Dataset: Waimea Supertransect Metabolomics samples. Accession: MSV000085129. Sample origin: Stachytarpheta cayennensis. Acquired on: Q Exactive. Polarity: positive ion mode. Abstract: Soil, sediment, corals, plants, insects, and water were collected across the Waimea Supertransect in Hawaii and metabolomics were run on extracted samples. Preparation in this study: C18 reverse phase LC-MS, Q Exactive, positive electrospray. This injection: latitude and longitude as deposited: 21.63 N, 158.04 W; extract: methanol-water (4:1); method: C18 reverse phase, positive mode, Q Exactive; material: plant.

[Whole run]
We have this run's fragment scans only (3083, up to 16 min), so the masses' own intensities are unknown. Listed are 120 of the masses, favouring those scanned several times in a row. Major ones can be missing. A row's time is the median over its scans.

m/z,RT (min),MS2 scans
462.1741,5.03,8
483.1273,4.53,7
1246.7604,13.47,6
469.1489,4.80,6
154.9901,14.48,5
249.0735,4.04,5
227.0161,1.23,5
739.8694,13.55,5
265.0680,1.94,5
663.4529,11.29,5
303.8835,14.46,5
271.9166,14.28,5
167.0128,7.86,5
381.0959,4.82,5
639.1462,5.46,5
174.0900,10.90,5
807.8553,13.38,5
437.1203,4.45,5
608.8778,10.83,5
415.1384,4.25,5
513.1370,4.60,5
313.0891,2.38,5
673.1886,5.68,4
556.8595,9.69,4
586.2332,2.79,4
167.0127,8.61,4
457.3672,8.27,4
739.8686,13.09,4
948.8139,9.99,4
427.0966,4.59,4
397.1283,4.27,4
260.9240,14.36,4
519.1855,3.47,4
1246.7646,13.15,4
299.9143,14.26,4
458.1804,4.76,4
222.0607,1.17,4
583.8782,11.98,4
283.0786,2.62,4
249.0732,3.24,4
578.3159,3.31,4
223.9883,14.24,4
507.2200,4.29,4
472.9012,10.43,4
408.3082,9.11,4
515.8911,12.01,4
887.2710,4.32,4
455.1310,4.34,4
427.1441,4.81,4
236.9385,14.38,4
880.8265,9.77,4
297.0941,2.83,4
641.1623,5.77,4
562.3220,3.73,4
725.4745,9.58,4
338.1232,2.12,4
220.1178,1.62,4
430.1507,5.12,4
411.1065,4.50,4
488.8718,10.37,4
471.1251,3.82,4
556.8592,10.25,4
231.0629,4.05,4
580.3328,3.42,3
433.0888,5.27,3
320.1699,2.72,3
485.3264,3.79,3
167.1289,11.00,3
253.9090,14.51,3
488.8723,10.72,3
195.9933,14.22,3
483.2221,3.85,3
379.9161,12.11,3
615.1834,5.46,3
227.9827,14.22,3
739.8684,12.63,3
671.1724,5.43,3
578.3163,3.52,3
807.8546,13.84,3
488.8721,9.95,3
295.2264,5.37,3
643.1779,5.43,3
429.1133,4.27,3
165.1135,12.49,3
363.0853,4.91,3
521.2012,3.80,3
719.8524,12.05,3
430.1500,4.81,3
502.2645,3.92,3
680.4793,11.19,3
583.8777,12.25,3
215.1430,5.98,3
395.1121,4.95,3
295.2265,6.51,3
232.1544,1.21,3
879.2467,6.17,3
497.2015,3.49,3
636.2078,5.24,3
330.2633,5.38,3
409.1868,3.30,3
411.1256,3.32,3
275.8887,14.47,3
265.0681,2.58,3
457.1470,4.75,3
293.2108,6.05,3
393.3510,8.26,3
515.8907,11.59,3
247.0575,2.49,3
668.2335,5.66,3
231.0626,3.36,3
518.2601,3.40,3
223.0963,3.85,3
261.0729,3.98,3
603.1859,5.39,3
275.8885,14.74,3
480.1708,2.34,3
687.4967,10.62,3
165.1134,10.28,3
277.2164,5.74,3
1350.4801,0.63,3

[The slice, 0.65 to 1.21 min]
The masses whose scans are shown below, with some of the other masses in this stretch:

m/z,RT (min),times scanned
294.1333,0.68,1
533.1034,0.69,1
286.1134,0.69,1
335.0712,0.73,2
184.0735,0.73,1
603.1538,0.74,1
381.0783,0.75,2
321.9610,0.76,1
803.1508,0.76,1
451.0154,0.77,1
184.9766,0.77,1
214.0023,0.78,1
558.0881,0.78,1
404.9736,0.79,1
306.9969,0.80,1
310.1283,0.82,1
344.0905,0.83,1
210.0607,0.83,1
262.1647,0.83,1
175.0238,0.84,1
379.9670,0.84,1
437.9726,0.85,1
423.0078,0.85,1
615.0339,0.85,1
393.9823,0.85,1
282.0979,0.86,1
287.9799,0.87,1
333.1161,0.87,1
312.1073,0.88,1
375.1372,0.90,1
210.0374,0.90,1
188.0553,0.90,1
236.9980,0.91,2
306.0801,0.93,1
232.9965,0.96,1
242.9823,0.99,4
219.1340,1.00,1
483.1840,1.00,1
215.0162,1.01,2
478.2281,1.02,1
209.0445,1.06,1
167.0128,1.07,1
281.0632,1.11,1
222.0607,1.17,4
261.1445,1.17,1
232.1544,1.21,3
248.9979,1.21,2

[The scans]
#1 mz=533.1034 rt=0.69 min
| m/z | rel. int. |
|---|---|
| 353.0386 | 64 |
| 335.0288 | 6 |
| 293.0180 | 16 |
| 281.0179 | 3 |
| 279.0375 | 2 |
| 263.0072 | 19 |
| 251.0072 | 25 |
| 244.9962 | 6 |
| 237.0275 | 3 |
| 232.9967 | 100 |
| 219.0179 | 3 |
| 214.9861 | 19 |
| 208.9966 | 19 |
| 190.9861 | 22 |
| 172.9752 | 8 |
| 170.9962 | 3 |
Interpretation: Formula candidates: C15H27N4O13P2+ 0.46.

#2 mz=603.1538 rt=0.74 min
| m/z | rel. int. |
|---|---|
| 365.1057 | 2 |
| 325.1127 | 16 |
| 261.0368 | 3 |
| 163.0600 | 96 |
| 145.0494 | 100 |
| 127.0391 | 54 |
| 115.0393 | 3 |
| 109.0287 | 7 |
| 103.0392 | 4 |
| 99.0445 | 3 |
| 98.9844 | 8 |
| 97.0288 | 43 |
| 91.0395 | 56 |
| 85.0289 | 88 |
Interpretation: Fragments with one fitting formula: 127.0391 C6H7O3+, 109.0287 C6H5O2+, 97.0288 C5H5O2+, 91.0395 C3H7O3+, 85.0289 C4H5O2+.

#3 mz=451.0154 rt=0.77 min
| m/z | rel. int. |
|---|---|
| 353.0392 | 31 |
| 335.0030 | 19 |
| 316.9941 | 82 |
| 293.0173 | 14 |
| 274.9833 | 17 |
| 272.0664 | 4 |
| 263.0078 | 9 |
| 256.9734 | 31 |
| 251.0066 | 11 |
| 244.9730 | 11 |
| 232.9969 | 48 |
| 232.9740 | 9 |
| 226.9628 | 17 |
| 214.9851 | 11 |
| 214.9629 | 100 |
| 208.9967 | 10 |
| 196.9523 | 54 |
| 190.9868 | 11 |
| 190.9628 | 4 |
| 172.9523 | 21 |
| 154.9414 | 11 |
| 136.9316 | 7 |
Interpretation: Precursor loses H3PO4 to 353.0392, C6H8O6 to 274.9833.

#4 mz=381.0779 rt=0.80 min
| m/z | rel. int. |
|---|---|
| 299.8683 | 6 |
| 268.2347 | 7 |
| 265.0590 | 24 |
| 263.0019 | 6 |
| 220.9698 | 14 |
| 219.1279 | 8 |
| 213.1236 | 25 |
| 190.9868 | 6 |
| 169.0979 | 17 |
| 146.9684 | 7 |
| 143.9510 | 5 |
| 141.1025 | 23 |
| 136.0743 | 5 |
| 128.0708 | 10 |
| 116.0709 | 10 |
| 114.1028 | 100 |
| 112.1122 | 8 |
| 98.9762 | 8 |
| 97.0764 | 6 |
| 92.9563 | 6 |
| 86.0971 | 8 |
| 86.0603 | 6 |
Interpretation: Fragments with one fitting formula: 169.0979 C8H13N2O2+, 141.1025 C7H13N2O+, 128.0708 C6H10NO2+, 116.0709 C5H10NO2+, 114.1028 C5H12N3+, 112.1122 C7H14N+, 97.0764 C5H9N2+, 86.0971 C5H12N+, 86.0603 C4H8NO+.

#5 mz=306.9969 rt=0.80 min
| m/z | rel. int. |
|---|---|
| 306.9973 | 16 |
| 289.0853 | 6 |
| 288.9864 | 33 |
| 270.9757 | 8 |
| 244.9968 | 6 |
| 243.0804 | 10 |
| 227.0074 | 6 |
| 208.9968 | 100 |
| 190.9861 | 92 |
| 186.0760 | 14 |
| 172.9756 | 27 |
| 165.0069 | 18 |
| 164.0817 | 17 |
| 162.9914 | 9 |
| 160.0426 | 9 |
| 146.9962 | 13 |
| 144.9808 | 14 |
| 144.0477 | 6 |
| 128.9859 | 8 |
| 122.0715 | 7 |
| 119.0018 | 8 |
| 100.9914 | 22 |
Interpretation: Reads as metal adduct ion. (p = 0.57)

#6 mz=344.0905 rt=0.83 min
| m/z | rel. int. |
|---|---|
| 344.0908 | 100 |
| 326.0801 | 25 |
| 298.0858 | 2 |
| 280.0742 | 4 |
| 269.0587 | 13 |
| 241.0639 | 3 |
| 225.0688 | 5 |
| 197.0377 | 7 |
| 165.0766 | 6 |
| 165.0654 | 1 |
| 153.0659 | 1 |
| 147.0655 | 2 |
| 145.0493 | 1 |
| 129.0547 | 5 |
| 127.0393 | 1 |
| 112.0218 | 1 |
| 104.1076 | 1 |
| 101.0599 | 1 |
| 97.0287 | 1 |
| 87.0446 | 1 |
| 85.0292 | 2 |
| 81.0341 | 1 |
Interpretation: Ion C13H18N3O6S+, likely [M+H]+ of C13H17N3O6S; structure open. (p = 0.73).
Fragment ions: 85.0292 C4H5O2+; 87.0446 C4H7O2+; 101.0599 C5H9O2+; 129.0547 C6H9O3+; 147.0655 C6H11O4+; 153.0659 C7H9N2O2+; 165.0766 C6H13O5+; 197.0377 C8H9N2O2S+; 225.0688 C10H13N2O2S+; 241.0639 C10H13N2O3S+; 269.0587 C11H13N2O4S+ (loss of C2H5NO2); 298.0858 C12H16N3O4S+ (loss of CH2O2); 326.0801 C13H16N3O5S+ (loss of H2O); 344.0908 precursor

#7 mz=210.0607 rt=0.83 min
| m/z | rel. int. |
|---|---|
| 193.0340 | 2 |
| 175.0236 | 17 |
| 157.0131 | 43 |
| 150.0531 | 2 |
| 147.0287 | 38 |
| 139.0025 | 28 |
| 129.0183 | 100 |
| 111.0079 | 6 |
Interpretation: Citric acid, C6H8O7, [M+NH4]+, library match (level 2). SMILES C(O)(CC(=O)O)(CC(=O)O)C(=O)O.
Fragment ions: 111.0079 C5H3O3+; 129.0183 C5H5O4+; 147.0287 C5H7O5+ (loss of CH5NO2); 157.0131 C6H5O5+ (loss of 2 H2O + NH3); 175.0236 C6H7O6+ (loss of H2O + NH3); 193.0340 C6H9O7+ (loss of NH3)

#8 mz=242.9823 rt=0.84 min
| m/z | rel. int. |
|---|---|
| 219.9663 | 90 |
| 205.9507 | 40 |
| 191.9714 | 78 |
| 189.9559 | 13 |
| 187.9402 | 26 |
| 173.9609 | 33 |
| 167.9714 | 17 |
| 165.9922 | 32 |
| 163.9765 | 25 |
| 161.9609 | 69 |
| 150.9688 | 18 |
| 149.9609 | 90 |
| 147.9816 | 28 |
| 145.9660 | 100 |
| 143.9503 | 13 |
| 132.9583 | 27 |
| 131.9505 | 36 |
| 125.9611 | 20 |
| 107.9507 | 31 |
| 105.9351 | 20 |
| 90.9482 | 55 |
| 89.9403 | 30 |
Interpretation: Reads as inorganic or metal-containing ion. (p = 0.80)

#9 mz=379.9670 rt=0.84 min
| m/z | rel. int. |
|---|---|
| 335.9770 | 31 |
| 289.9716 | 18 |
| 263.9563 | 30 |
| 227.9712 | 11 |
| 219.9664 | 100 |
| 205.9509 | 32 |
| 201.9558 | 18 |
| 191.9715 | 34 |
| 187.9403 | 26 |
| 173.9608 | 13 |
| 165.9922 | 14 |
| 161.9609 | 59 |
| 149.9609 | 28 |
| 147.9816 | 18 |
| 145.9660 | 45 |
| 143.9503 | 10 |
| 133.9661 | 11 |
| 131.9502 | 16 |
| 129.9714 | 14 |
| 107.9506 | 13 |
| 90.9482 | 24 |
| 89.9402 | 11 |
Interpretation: Reads as inorganic or metal-containing ion. (p = 0.80)

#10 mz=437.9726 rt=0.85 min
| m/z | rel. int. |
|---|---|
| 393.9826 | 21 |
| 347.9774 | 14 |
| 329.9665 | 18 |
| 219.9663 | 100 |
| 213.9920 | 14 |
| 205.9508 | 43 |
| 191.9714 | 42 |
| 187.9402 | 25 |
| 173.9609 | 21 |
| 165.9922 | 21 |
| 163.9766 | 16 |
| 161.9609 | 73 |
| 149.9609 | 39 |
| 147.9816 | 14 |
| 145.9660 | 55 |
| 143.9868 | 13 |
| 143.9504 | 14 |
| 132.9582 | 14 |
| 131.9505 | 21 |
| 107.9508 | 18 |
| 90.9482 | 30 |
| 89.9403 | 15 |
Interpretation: Reads as inorganic or metal-containing ion. (p = 0.80)

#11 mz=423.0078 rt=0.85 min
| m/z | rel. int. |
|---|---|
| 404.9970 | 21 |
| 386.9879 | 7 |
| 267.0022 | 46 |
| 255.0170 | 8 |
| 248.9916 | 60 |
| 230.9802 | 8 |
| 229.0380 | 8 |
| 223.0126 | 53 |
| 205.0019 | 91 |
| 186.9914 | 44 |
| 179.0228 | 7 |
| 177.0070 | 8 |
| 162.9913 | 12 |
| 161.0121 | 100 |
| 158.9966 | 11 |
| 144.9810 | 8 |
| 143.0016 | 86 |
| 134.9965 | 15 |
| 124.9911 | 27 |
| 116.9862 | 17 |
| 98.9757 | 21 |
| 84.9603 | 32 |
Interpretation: Reads as metal adduct ion. (p = 0.62)

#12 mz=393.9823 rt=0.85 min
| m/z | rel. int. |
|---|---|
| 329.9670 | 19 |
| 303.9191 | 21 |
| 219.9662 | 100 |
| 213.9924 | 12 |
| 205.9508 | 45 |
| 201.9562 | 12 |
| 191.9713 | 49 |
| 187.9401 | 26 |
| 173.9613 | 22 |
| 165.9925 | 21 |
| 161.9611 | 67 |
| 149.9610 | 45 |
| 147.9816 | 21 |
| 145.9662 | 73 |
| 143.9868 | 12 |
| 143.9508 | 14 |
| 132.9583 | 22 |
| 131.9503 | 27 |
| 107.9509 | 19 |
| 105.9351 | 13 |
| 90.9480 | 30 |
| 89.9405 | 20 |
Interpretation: Reads as inorganic or metal-containing ion. (p = 0.80)

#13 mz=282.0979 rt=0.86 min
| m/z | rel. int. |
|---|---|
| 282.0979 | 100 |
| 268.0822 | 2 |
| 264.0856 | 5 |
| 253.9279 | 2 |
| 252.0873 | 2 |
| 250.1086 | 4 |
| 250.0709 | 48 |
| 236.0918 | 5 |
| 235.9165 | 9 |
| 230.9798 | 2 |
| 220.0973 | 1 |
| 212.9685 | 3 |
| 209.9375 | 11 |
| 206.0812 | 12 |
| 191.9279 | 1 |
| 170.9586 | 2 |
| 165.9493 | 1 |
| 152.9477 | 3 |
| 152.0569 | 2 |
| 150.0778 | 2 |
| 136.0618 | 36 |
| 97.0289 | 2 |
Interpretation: Tentative composition C13H16NO6+.

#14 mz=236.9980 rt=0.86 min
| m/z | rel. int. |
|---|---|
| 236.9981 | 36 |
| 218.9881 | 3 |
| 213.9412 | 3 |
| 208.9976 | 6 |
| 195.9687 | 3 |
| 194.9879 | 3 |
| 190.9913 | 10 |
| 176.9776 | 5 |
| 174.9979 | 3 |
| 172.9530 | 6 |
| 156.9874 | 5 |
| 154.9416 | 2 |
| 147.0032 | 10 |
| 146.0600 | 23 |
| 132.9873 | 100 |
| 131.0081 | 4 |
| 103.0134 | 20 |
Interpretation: Elutes with scan 7, and the two masses fit one molecule, C6H8O7, as [M+NH4]+ there and [M+2Na-H]+ here. From this scan alone: Reads as inorganic or metal-containing ion. A better scan would help confirm this. (p = 0.78)

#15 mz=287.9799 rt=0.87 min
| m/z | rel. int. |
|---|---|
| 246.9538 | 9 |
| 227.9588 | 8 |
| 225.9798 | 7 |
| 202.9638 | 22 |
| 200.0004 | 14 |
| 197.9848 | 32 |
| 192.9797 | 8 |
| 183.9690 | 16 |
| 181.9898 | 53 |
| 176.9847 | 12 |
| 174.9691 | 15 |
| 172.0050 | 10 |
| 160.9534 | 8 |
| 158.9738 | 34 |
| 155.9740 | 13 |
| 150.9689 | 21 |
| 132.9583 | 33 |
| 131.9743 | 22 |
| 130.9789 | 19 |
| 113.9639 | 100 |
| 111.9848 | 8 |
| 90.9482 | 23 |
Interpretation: Reads as inorganic or metal-containing ion. (p = 0.80)

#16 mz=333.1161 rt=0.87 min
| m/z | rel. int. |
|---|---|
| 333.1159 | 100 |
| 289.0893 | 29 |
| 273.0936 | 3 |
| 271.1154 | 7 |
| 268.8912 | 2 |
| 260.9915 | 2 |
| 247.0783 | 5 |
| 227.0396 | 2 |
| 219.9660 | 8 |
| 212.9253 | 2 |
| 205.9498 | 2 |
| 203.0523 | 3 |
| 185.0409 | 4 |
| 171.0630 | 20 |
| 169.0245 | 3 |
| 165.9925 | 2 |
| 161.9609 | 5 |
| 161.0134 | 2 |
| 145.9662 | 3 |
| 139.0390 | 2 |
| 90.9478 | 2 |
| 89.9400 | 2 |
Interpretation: Tentative composition C12H22NaO9+. (p = 0.69).
Fragment ions: 139.0390 C7H7O3+; 171.0630 C6H12NaO4+; 203.0523 C6H12NaO6+; 227.0396 C6H11O9+; 247.0783 C8H16NaO7+ (loss of C4H6O2); 271.1154 C11H20NaO6+ (loss of CH2O3); 289.0893 C10H18NaO8+ (loss of C2H4O); 333.1159 precursor

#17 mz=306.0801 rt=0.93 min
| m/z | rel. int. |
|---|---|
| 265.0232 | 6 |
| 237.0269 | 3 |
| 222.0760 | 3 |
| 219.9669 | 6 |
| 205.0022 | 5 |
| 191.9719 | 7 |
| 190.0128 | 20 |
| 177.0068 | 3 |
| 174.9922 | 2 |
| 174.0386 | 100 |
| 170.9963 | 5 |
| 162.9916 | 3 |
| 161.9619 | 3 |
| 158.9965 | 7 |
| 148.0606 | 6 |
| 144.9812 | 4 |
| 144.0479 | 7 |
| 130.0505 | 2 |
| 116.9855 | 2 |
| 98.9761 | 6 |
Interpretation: Ion C10H13N5NaO5+, likely [M+Na]+ of C10H13N5O5; structure open. This ion alone may not settle the call. (p = 0.87).
Fragment ions: 148.0606 C5H10NO4+; 174.0386 C5H5N5NaO+

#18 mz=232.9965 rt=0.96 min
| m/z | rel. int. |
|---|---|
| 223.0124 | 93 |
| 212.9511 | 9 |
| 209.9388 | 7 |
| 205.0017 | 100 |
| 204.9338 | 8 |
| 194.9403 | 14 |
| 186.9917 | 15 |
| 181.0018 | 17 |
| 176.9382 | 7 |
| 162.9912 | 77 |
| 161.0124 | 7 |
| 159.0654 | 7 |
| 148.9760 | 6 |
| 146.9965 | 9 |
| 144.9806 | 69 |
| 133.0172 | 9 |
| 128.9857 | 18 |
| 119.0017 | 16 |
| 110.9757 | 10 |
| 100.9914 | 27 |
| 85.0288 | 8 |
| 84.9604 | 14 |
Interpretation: Likely calcium adduct ion: CaC6H9O7+. (p = 0.89)

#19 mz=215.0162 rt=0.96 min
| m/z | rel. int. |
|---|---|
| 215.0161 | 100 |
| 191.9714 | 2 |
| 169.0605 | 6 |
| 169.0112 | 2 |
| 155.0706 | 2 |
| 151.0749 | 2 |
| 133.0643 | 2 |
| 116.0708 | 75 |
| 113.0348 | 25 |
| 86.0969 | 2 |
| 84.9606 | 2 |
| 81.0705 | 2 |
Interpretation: Tentative composition C6H8NaO7+.

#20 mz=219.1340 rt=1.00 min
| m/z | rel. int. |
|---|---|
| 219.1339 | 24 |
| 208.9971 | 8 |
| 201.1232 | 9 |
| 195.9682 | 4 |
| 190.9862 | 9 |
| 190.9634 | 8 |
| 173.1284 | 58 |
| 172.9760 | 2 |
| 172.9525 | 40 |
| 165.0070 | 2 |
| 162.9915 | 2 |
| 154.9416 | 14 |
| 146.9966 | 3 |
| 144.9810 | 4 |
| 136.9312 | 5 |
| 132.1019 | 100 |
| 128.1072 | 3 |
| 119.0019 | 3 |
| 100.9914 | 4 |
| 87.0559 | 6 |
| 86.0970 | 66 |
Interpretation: [M+H]+ of C9H18N2O4; a weak lead is Serylleucine, CC(C)CC(NC(=O)C(N)CO)C(=O)O or something close to it. (p = 0.54). Likely class: Carboxylic acids and derivatives. A better scan would help confirm this.
Fragment ions: 86.0970 C5H12N+; 87.0559 C3H7N2O+; 132.1019 C6H14NO2+ (loss of C3H5NO2); 173.1284 C8H17N2O2+ (loss of CH2O2); 201.1232 C9H17N2O3+ (loss of H2O); 219.1339 precursor
Chance of each structure for C9H18N2O4 [M+H]+: Serylleucine, CC(C)CC(NC(=O)C(N)CO)C(=O)O, p=31%; Ser-Ile, CCC(C)C(NC(=O)C(N)CO)C(=O)O, p=8%; CC(C)CC(NC(=O)C(O)CN)C(=O)O, p=3%; something else, p=58%

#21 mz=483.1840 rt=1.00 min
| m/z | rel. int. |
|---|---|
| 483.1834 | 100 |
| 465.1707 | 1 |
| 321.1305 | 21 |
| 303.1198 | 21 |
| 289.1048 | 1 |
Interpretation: Tentative composition C21H32NaO11+. (p = 0.78).
Fragment ions: 303.1198 C15H20NaO5+; 321.1305 C15H22NaO6+; 483.1834 precursor

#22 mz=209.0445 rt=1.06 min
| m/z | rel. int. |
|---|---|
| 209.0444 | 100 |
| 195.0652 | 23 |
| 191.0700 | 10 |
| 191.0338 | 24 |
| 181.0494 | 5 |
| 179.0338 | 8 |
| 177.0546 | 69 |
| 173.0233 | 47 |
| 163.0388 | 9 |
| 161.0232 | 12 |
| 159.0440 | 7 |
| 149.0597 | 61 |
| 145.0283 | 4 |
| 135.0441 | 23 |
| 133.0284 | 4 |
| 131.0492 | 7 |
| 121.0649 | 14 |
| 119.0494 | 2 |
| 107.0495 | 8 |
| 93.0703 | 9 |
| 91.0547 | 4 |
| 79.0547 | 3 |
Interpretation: Ion formula C10H9O5+; adduct and structure open. (p = 0.99).
Fragment ions: 79.0547 C6H7+; 91.0547 C7H7+; 93.0703 C7H9+; 107.0495 C7H7O+; 121.0649 C8H9O+ (loss of C2O4); 131.0492 C9H7O+ (loss of CH2O4); 133.0284 C8H5O2+ (loss of C2H4O3); 135.0441 C8H7O2+ (loss of C2H2O3); 145.0283 C9H5O2+ (loss of CH2O2 + H2O); 161.0232 C9H5O3+ (loss of CH4O2); 163.0388 C9H7O3+ (loss of CH2O2); 179.0338 C9H7O4+ (loss of CH2O); 181.0494 C9H9O4+ (loss of CO); 191.0338 C10H7O4+ (loss of H2O); 209.0444 precursor

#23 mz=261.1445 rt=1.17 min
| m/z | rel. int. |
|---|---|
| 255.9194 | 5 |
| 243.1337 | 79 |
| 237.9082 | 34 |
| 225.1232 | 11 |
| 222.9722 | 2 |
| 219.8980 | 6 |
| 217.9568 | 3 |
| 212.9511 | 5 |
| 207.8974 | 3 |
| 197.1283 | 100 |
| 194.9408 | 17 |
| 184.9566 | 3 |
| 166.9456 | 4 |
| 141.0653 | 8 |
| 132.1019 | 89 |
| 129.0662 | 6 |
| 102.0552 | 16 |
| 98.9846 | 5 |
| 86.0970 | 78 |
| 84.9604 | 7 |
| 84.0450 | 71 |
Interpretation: [M+H]+ of C11H20N2O5; a weak lead is Glu-Leu, CC(C)CC(NC(=O)C(N)CCC(=O)O)C(=O)O or something close to it. (p = 0.52).
Fragment ions: 84.0450 C4H6NO+; 86.0970 C5H12N+; 102.0552 C4H8NO2+; 129.0662 C5H9N2O2+; 132.1019 C6H14NO2+; 141.0653 C6H9N2O2+; 197.1283 C10H17N2O2+ (loss of CH2O2 + H2O); 225.1232 C11H17N2O3+ (loss of 2 H2O); 243.1337 C11H19N2O4+ (loss of H2O)
Chance of each structure for C11H20N2O5 [M+H]+: Glu-Leu, CC(C)CC(NC(=O)C(N)CCC(=O)O)C(=O)O, p=41%; something else, p=59%

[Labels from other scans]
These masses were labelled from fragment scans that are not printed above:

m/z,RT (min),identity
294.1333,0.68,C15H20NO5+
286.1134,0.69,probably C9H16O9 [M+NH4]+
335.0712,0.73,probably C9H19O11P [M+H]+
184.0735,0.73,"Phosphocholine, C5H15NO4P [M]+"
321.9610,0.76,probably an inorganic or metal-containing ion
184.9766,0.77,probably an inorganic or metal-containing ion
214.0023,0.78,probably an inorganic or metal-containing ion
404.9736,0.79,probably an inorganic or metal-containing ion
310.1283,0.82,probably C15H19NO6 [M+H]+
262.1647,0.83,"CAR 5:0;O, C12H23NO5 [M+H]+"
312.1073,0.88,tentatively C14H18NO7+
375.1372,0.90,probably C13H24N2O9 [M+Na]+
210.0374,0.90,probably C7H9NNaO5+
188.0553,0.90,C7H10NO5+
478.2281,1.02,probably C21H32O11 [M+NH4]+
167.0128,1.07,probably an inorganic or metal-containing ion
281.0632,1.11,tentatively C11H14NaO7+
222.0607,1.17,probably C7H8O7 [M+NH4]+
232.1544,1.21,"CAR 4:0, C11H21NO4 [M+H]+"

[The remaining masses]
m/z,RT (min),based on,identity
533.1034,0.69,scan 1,unlabelled
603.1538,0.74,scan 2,unlabelled
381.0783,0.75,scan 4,unlabelled
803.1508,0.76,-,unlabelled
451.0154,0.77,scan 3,unlabelled
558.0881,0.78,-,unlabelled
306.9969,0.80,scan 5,probably a metal adduct ion
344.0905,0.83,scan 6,probably C13H17N3O6S [M+H]+
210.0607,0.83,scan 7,"putatively Citric acid, C6H8O7 [M+NH4]+"
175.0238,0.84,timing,probably [M+H-H2O]+ of the molecule that gives 210.0607 (putatively Citric acid)
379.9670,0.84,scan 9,probably an inorganic or metal-containing ion
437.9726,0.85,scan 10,probably an inorganic or metal-containing ion
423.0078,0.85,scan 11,probably a metal adduct ion
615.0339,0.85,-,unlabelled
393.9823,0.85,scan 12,probably an inorganic or metal-containing ion
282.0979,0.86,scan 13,tentatively C13H16NO6+
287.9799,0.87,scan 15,probably an inorganic or metal-containing ion
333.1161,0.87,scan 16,tentatively C12H22NaO9+
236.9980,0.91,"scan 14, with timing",probably [M+2Na-H]+ of the molecule that gives 210.0607 (putatively Citric acid)
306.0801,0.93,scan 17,probably C10H13N5O5 [M+Na]+
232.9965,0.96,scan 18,probably a calcium adduct ion
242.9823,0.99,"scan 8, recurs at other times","probably an inorganic or metal-containing ion (perhaps background, or a peak's tail)"
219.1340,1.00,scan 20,"tentatively Serylleucine or an isomer, C9H18N2O4 [M+H]+"
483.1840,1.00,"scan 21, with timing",probably [M+Na]+ of the molecule that gives 478.2281 (C21H32O11)
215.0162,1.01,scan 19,tentatively C6H8NaO7+
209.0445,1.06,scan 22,C10H9O5+
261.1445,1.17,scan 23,"tentatively Glu-Leu or an isomer, C11H20N2O5 [M+H]+"
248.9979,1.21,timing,probably [M+2Na-H]+ of the molecule that gives 222.0607 (C7H8O7)

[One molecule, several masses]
- At 0.83 min, 3 masses probably come from one molecule, putatively Citric acid (C6H8O7): 210.0607 [M+NH4]+, 175.0238 [M+H-H2O]+ and 236.9980 [M+2Na-H]+.
- At 1.02 min, 2 masses probably come from one molecule, C21H32O11: 478.2281 [M+NH4]+ and 483.1840 [M+Na]+.
- At 1.17 min, 2 masses probably come from one molecule, C7H8O7: 222.0607 [M+NH4]+ and 248.9979 [M+2Na-H]+.